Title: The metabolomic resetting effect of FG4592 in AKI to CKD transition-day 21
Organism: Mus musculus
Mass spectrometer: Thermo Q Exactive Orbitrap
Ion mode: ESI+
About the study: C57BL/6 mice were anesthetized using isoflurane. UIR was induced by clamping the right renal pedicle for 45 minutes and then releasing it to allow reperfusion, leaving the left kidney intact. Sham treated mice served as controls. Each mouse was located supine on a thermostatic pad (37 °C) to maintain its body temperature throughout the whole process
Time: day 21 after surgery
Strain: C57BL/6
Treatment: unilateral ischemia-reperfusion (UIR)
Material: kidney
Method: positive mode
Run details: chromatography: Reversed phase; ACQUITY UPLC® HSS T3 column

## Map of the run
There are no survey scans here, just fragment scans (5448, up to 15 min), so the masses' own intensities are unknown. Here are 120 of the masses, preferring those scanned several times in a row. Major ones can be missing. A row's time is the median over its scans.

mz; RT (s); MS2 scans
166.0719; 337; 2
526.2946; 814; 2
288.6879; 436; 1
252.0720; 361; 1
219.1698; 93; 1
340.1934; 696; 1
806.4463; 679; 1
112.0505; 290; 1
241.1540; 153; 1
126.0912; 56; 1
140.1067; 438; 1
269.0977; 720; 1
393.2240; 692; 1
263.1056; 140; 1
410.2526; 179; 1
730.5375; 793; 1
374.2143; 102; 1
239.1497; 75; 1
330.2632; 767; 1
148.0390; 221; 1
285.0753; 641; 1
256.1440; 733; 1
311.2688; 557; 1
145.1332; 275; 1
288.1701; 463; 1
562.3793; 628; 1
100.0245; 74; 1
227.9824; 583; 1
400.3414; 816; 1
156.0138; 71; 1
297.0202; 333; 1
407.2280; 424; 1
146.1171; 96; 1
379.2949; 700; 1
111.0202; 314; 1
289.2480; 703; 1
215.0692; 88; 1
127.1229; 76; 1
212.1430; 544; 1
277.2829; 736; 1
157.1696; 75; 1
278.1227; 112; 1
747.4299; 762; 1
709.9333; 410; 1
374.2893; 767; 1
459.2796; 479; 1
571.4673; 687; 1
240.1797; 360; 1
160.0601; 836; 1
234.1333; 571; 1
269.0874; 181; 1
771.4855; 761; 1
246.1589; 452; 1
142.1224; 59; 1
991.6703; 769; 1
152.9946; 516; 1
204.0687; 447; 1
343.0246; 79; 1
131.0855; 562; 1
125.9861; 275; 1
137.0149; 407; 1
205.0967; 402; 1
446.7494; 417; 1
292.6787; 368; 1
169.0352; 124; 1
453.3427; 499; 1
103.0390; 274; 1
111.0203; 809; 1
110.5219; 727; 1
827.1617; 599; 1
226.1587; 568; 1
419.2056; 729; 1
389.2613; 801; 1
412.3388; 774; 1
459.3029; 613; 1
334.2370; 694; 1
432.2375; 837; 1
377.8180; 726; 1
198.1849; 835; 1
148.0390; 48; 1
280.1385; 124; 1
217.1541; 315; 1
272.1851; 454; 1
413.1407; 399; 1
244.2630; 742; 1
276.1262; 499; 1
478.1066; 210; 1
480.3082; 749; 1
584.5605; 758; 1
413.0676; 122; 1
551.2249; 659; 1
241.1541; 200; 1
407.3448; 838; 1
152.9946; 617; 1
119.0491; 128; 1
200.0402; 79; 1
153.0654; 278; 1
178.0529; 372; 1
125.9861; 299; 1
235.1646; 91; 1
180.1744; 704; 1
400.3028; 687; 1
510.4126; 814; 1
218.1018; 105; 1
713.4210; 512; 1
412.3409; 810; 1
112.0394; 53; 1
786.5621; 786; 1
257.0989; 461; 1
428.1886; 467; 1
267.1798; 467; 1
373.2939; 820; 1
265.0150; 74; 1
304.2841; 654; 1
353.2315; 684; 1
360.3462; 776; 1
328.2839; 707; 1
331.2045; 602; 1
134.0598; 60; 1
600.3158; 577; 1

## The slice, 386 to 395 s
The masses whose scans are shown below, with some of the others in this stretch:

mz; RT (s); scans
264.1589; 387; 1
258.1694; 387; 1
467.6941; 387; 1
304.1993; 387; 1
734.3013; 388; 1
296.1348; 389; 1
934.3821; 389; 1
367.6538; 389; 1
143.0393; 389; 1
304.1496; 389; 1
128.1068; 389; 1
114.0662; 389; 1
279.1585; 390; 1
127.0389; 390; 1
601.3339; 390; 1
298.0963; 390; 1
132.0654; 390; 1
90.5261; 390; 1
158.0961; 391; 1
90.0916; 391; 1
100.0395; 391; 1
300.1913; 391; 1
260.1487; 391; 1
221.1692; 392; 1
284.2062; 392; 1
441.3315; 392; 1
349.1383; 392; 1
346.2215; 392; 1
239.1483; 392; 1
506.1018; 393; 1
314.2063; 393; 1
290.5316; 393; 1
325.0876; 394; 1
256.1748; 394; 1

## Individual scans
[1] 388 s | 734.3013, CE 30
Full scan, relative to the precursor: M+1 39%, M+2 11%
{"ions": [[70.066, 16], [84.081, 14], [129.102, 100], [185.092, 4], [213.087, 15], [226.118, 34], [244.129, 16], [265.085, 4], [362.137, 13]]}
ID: The ion is C29H48N7O13S+. Likely class: Polypeptides.
Peaks:
  m/z 70.066 C4H8N+
  m/z 84.081 C5H10N+
  m/z 129.102 C6H13N2O+
  m/z 185.092 C8H13N2O3+
  m/z 213.087 C9H13N2O4+
  m/z 226.118 C10H16N3O3+
  m/z 244.129 C10H18N3O4+

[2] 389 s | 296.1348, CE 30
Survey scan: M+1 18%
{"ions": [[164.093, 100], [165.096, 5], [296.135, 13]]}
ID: [M+H]+ of C12H17N5O4; a weak lead is N6,N6-Dimethyladenosine, CN(C)c1ncnc2c1ncn2C1OC(CO)C(O)C1O or something close to it. Likely class: Purine nucleosides.
Peaks:
  m/z 164.093 C7H10N5+
  m/z 296.135 C12H18N5O4+ (precursor)
Possible structures for C12H17N5O4 [M+H]+ (probability):
  N6,N6-Dimethyladenosine, CN(C)c1ncnc2c1ncn2C1OC(CO)C(O)C1O (0.48)
  n6-ethyladenosine, CCNc1ncnc2c1ncn2C1OC(CO)C(O)C1O (0.08)
  CNc1nc(C)nc2c1ncn2C1OC(CO)C(O)C1O (0.04)
  something else (0.40)

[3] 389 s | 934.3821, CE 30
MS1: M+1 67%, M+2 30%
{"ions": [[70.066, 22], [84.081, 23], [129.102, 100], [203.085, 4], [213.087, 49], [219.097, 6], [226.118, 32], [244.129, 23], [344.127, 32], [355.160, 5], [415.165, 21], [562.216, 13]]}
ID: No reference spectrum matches. No confident formula. Low-mass fragments fit 129.102 C6H13N2O+, 84.081 C5H10N+, 70.066 C4H8N+. Commonly read as 84.081 (lysine or pipecolate immonium), 70.066 (proline immonium), though other structures fit.

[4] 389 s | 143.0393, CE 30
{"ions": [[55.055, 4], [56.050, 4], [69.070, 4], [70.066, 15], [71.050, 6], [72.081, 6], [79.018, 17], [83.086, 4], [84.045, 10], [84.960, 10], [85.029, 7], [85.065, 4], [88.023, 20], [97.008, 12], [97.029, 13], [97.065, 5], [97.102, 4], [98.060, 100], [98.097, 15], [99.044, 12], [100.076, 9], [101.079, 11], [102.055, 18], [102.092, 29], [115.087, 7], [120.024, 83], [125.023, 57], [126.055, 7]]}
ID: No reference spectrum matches. No confident formula. Low-mass fragments fit 98.060 C5H8NO+, 84.045 C4H6NO+, 71.050 C4H7O+, 70.066 C4H8N+. The spectrum may be mixed.

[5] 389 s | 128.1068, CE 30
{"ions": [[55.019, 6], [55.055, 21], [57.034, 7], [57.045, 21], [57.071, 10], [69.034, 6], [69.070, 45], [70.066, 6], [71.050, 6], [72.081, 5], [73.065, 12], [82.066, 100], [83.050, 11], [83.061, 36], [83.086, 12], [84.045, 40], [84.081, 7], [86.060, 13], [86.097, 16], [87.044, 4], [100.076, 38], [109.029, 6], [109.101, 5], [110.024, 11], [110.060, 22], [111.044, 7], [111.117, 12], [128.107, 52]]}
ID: C7H14NO+; most likely C7H13NO as [M+H]+. No structure assigned. The spectrum may be mixed.
Peaks:
  m/z 55.019 C3H3O+ (C4H11N lost)
  m/z 55.055 C4H7+ (C3H7NO lost)
  m/z 57.034 C3H5O+ (C4H9N lost)
  m/z 57.071 C4H9+ (C3H5NO lost)
  m/z 69.034 C4H5O+ (C3H9N lost)
  m/z 69.070 C5H9+ (C2H5NO lost)
  m/z 70.066 C4H8N+ (C3H6O lost)
  m/z 71.050 C4H7O+ (C3H7N lost)
  m/z 72.081 C4H10N+ (C3H4O lost)
  m/z 73.065 C4H9O+ (C3H5N lost)
  m/z 82.066 C5H8N+ (C2H6O lost)
  m/z 83.050 C5H7O+ (C2H7N lost)
  m/z 83.086 C6H11+ (CH3NO lost)
  m/z 84.045 C4H6NO+ (C3H8 lost)
  m/z 84.081 C5H10N+ (C2H4O lost)
  m/z 86.060 C4H8NO+ (C3H6 lost)
  m/z 86.097 C5H12N+ (C2H2O lost)
  m/z 100.076 C5H10NO+ (C2H4 lost)
  m/z 128.107 C7H14NO+ (precursor)

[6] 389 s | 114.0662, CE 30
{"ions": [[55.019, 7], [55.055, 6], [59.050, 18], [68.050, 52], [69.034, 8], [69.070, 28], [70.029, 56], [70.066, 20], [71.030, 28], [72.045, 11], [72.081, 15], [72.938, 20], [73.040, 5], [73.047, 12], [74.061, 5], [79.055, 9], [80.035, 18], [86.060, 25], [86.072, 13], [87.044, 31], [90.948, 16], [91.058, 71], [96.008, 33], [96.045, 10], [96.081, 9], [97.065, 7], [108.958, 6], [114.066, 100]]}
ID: Tentative composition C4H8N3O+. This spectrum alone may not be enough to confirm it. The spectrum may be mixed.

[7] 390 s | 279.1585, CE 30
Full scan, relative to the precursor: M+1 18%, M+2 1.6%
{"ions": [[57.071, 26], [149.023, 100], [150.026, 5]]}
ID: [M+H]+ of C16H22O4; a weak lead is Dibutyl phthalate, CCCCOC(=O)c1ccccc1C(=O)OCCCC or something close to it.
Peaks:
  m/z 57.071 C4H9+
  m/z 149.023 C8H5O3+

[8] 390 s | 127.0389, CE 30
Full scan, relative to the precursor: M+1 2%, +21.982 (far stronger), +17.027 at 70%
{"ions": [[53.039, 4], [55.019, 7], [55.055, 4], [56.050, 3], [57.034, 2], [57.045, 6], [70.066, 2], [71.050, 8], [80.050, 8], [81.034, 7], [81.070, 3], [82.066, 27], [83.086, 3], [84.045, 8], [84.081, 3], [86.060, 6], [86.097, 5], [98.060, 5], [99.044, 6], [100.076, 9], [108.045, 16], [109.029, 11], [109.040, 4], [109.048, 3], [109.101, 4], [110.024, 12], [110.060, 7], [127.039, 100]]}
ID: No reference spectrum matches. No confident formula. Precursor loses H2O to 109.029, CO to 99.044, CH2O2 to 81.034, C2H2O3 to 53.039. Low-mass fragments fit 109.029 C6H5O2+, 99.044 C5H7O2+, 81.034 C5H5O+, 71.050 C4H7O+, 57.045 C2H5N2+, 55.055 C4H7+.

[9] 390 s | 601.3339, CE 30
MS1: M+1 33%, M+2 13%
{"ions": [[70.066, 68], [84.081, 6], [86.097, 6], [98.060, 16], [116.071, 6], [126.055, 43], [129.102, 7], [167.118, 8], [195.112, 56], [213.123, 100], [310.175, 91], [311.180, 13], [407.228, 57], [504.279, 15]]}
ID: Likely O=C(O)C1CCCN1C(=O)C1CCCN1C(=O)C1CCCN1C(=O)C1CCCN1C(=O)C1CCCN1C(=O)C1CCCN1 or a close isomer (C30H44N6O7, [M+H]+).
Peaks:
  m/z 70.066 C4H8N+
  m/z 84.081 C5H10N+
  m/z 86.097 C5H12N+
  m/z 98.060 C5H8NO+
  m/z 116.071 C5H10NO2+
  m/z 126.055 C6H8NO2+
  m/z 129.102 C6H13N2O+
  m/z 167.118 C9H15N2O+
  m/z 195.112 C10H15N2O2+
  m/z 213.123 C10H17N2O3+
  m/z 310.175 C13H22N6O3+•
  m/z 407.228 C20H31N4O5+

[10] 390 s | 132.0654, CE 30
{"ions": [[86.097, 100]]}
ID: Tentative composition C5H10NO3+. Much of the strong signal is not assigned to this ion. The spectrum may be mixed.

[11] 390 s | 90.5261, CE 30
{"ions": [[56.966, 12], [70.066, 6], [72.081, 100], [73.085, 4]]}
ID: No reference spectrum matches. No confident formula. The spectrum may be mixed.

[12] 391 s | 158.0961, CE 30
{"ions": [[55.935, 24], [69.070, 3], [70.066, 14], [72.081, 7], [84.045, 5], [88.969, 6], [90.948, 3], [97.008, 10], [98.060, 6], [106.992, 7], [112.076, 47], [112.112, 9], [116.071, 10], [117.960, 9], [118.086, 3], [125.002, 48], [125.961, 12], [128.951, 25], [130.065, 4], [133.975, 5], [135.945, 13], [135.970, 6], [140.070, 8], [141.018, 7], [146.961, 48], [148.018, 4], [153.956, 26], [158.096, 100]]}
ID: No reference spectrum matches. No confident formula. Low-mass fragments fit 130.065 C9H8N+, 70.066 C4H8N+, 69.070 C5H9+. Commonly read as 70.066 (proline immonium), though other structures fit. The spectrum may be mixed.

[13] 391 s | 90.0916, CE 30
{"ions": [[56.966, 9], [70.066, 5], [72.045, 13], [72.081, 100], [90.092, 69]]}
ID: [M+H]+ of C4H11NO; best candidate, uncertain: Dimethylethanolamine, CN(C)CCO. Likely class: Organonitrogen compounds. The spectrum may be mixed.
Peaks:
  m/z 72.081 C4H10N+ (H2O lost)
  m/z 90.092 C4H12NO+ (precursor)
Possible structures for C4H11NO [M+H]+ (probability):
  Dimethylethanolamine, CN(C)CCO (0.57)
  something else (0.43)

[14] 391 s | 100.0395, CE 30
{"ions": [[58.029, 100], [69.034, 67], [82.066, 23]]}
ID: Tentative composition C4H6NO2+. The spectrum may be mixed.
Peaks:
  m/z 58.029 C2H4NO+ (C2H2O lost)

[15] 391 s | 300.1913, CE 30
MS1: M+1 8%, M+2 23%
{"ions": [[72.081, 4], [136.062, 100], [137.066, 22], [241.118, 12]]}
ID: Tentative composition C14H26N3O4+.
Peaks:
  m/z 72.081 C4H10N+
  m/z 136.062 C4H10NO4+
  m/z 241.118 C11H17N2O4+ (C3H9N lost)

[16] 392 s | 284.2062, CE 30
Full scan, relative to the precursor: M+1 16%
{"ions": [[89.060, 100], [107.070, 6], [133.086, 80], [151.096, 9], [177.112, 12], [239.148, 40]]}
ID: [M+NH4]+ of C12H26O6; best candidate, uncertain: 3,6,9,12,15-Pentaoxaheptadecan-1-ol, CCOCCOCCOCCOCCOCCO. Likely class: Organooxygen compounds.
Peaks:
  m/z 89.060 C4H9O2+
  m/z 107.070 C4H11O3+
  m/z 133.086 C6H13O3+
  m/z 151.096 C6H15O4+
  m/z 239.148 C10H23O6+ (C2H7N lost)
Possible structures for C12H26O6 [M+NH4]+ (probability):
  3,6,9,12,15-Pentaoxaheptadecan-1-ol, CCOCCOCCOCCOCCOCCO (0.54)
  something else (0.46)

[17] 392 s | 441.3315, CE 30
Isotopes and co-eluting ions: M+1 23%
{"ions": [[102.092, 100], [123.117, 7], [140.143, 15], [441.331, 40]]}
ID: C24H45N2O5+; most likely C24H44N2O5 as [M+H]+. No structure assigned.
Peaks:
  m/z 102.092 C5H12NO+
  m/z 123.117 C9H15+
  m/z 140.143 C9H18N+
  m/z 441.331 C24H45N2O5+ (precursor)
Possible structures for C24H44N2O5 [M+H]+ (probability):
  CC1(C)CC(OC(=O)CCC(=O)OC2CC(C)(C)N(CCO)C(C)(C)C2)CC(C)(C)N1 (in silico) (0.16)
  something else (0.84)

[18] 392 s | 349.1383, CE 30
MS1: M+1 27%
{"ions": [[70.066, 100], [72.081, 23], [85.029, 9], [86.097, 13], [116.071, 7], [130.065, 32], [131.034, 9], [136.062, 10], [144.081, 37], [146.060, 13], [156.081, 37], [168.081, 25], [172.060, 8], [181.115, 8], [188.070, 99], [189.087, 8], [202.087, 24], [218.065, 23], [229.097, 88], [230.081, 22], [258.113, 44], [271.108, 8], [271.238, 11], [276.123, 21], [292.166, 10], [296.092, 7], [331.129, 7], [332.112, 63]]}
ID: C17H21N2O6+; most likely C17H20N2O6 as [M+H]+. No structure assigned.
Peaks:
  m/z 70.066 C4H8N+
  m/z 72.081 C4H10N+
  m/z 85.029 C4H5O2+
  m/z 86.097 C5H12N+
  m/z 116.071 C5H10NO2+
  m/z 130.065 C9H8N+
  m/z 131.034 C5H7O4+
  m/z 144.081 C10H10N+
  m/z 146.060 C9H8NO+
  m/z 156.081 C11H10N+
  m/z 168.081 C12H10N+
  m/z 172.060 C7H10NO4+
  m/z 188.070 C11H10NO2+
  m/z 189.087 C7H13N2O4+
  m/z 202.087 C12H12NO2+
  m/z 229.097 C13H13N2O2+
  m/z 230.081 C13H12NO3+
  m/z 258.113 C15H16NO3+ (C2H5NO3 lost)
  m/z 271.108 C15H15N2O3+ (C2H6O3 lost)
  m/z 276.123 C15H18NO4+ (C2H3NO2 lost)
  m/z 296.092 C17H14NO4+ (2 H2O + NH3 lost)
  m/z 331.129 C17H19N2O5+ (H2O lost)

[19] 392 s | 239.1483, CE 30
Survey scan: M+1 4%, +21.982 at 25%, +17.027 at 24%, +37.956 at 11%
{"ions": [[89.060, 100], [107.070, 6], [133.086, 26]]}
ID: The ion is C10H23O6+. Likely class: Organooxygen compounds. Possibly formed in the source.
Peaks:
  m/z 89.060 C4H9O2+
  m/z 107.070 C4H11O3+
  m/z 133.086 C6H13O3+

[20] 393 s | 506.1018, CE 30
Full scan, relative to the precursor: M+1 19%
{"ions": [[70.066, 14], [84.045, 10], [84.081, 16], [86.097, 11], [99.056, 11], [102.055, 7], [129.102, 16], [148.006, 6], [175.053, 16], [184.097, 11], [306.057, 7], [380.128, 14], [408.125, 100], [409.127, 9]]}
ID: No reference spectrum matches. No confident formula. Precursor loses H3PO4 to 408.125. Low-mass fragments fit 129.102 C6H13N2O+, 102.055 C4H8NO2+, 99.056 C4H7N2O+, 86.097 C5H12N+, 84.081 C5H10N+, 84.045 C4H6NO+, 70.066 C4H8N+. Commonly read as 84.081 (lysine or pipecolate immonium), though other structures fit.

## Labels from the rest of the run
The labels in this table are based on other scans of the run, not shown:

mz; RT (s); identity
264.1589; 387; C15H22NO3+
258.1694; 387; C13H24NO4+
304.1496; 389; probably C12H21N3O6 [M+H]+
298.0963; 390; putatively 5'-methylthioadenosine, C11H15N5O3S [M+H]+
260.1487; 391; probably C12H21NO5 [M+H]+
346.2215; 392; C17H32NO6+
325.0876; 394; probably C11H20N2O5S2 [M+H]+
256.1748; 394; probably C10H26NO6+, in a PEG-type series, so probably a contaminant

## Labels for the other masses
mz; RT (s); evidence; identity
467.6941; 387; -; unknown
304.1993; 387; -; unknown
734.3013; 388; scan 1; C29H48N7O13S+
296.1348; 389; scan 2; tentatively N6,N6-Dimethyladenosine or an isomer, C12H17N5O4 [M+H]+
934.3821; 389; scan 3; unknown
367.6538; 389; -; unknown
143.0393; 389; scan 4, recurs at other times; unknown (perhaps background, or a peak's tail)
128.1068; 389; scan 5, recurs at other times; probably C7H13NO [M+H]+ (the spectrum may be mixed) (perhaps background, or a peak's tail)
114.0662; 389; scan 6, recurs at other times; tentatively C4H8N3O+ (the spectrum may be mixed) (perhaps background, or a peak's tail)
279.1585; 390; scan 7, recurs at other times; tentatively Dibutyl phthalate or an isomer, C16H22O4 [M+H]+, usually a lab contaminant (perhaps background, or a peak's tail)
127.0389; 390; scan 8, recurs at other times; unknown (perhaps background, or a peak's tail)
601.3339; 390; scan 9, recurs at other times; likely O=C(O)C1CCCN1C(=O)C1CCCN1C(=O)C1CCCN1C(=O)C1CCCN1C(=O)C1CCCN1C(=O)C1CCCN1 or an isomer, C30H44N6O7 [M+H]+, usually a lab contaminant (perhaps background, or a peak's tail)
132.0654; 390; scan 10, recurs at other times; tentatively C5H10NO3+ (the spectrum may be mixed) (perhaps background, or a peak's tail)
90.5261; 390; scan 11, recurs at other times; unknown (perhaps background, or a peak's tail)
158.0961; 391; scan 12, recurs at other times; unknown (perhaps background, or a peak's tail)
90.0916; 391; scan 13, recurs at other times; tentatively Dimethylethanolamine, C4H11NO [M+H]+ (the spectrum may be mixed) (perhaps background, or a peak's tail)
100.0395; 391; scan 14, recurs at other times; tentatively C4H6NO2+ (the spectrum may be mixed) (perhaps background, or a peak's tail)
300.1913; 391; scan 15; tentatively C14H26N3O4+
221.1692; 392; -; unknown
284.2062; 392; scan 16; tentatively 3,6,9,12,15-Pentaoxaheptadecan-1-ol, C12H26O6 [M+NH4]+, usually a lab contaminant
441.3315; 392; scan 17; probably C24H44N2O5 [M+H]+
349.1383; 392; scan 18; probably C17H20N2O6 [M+H]+
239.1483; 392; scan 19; C10H23O6+, in a PEG-type series, so probably a contaminant
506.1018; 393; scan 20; unknown
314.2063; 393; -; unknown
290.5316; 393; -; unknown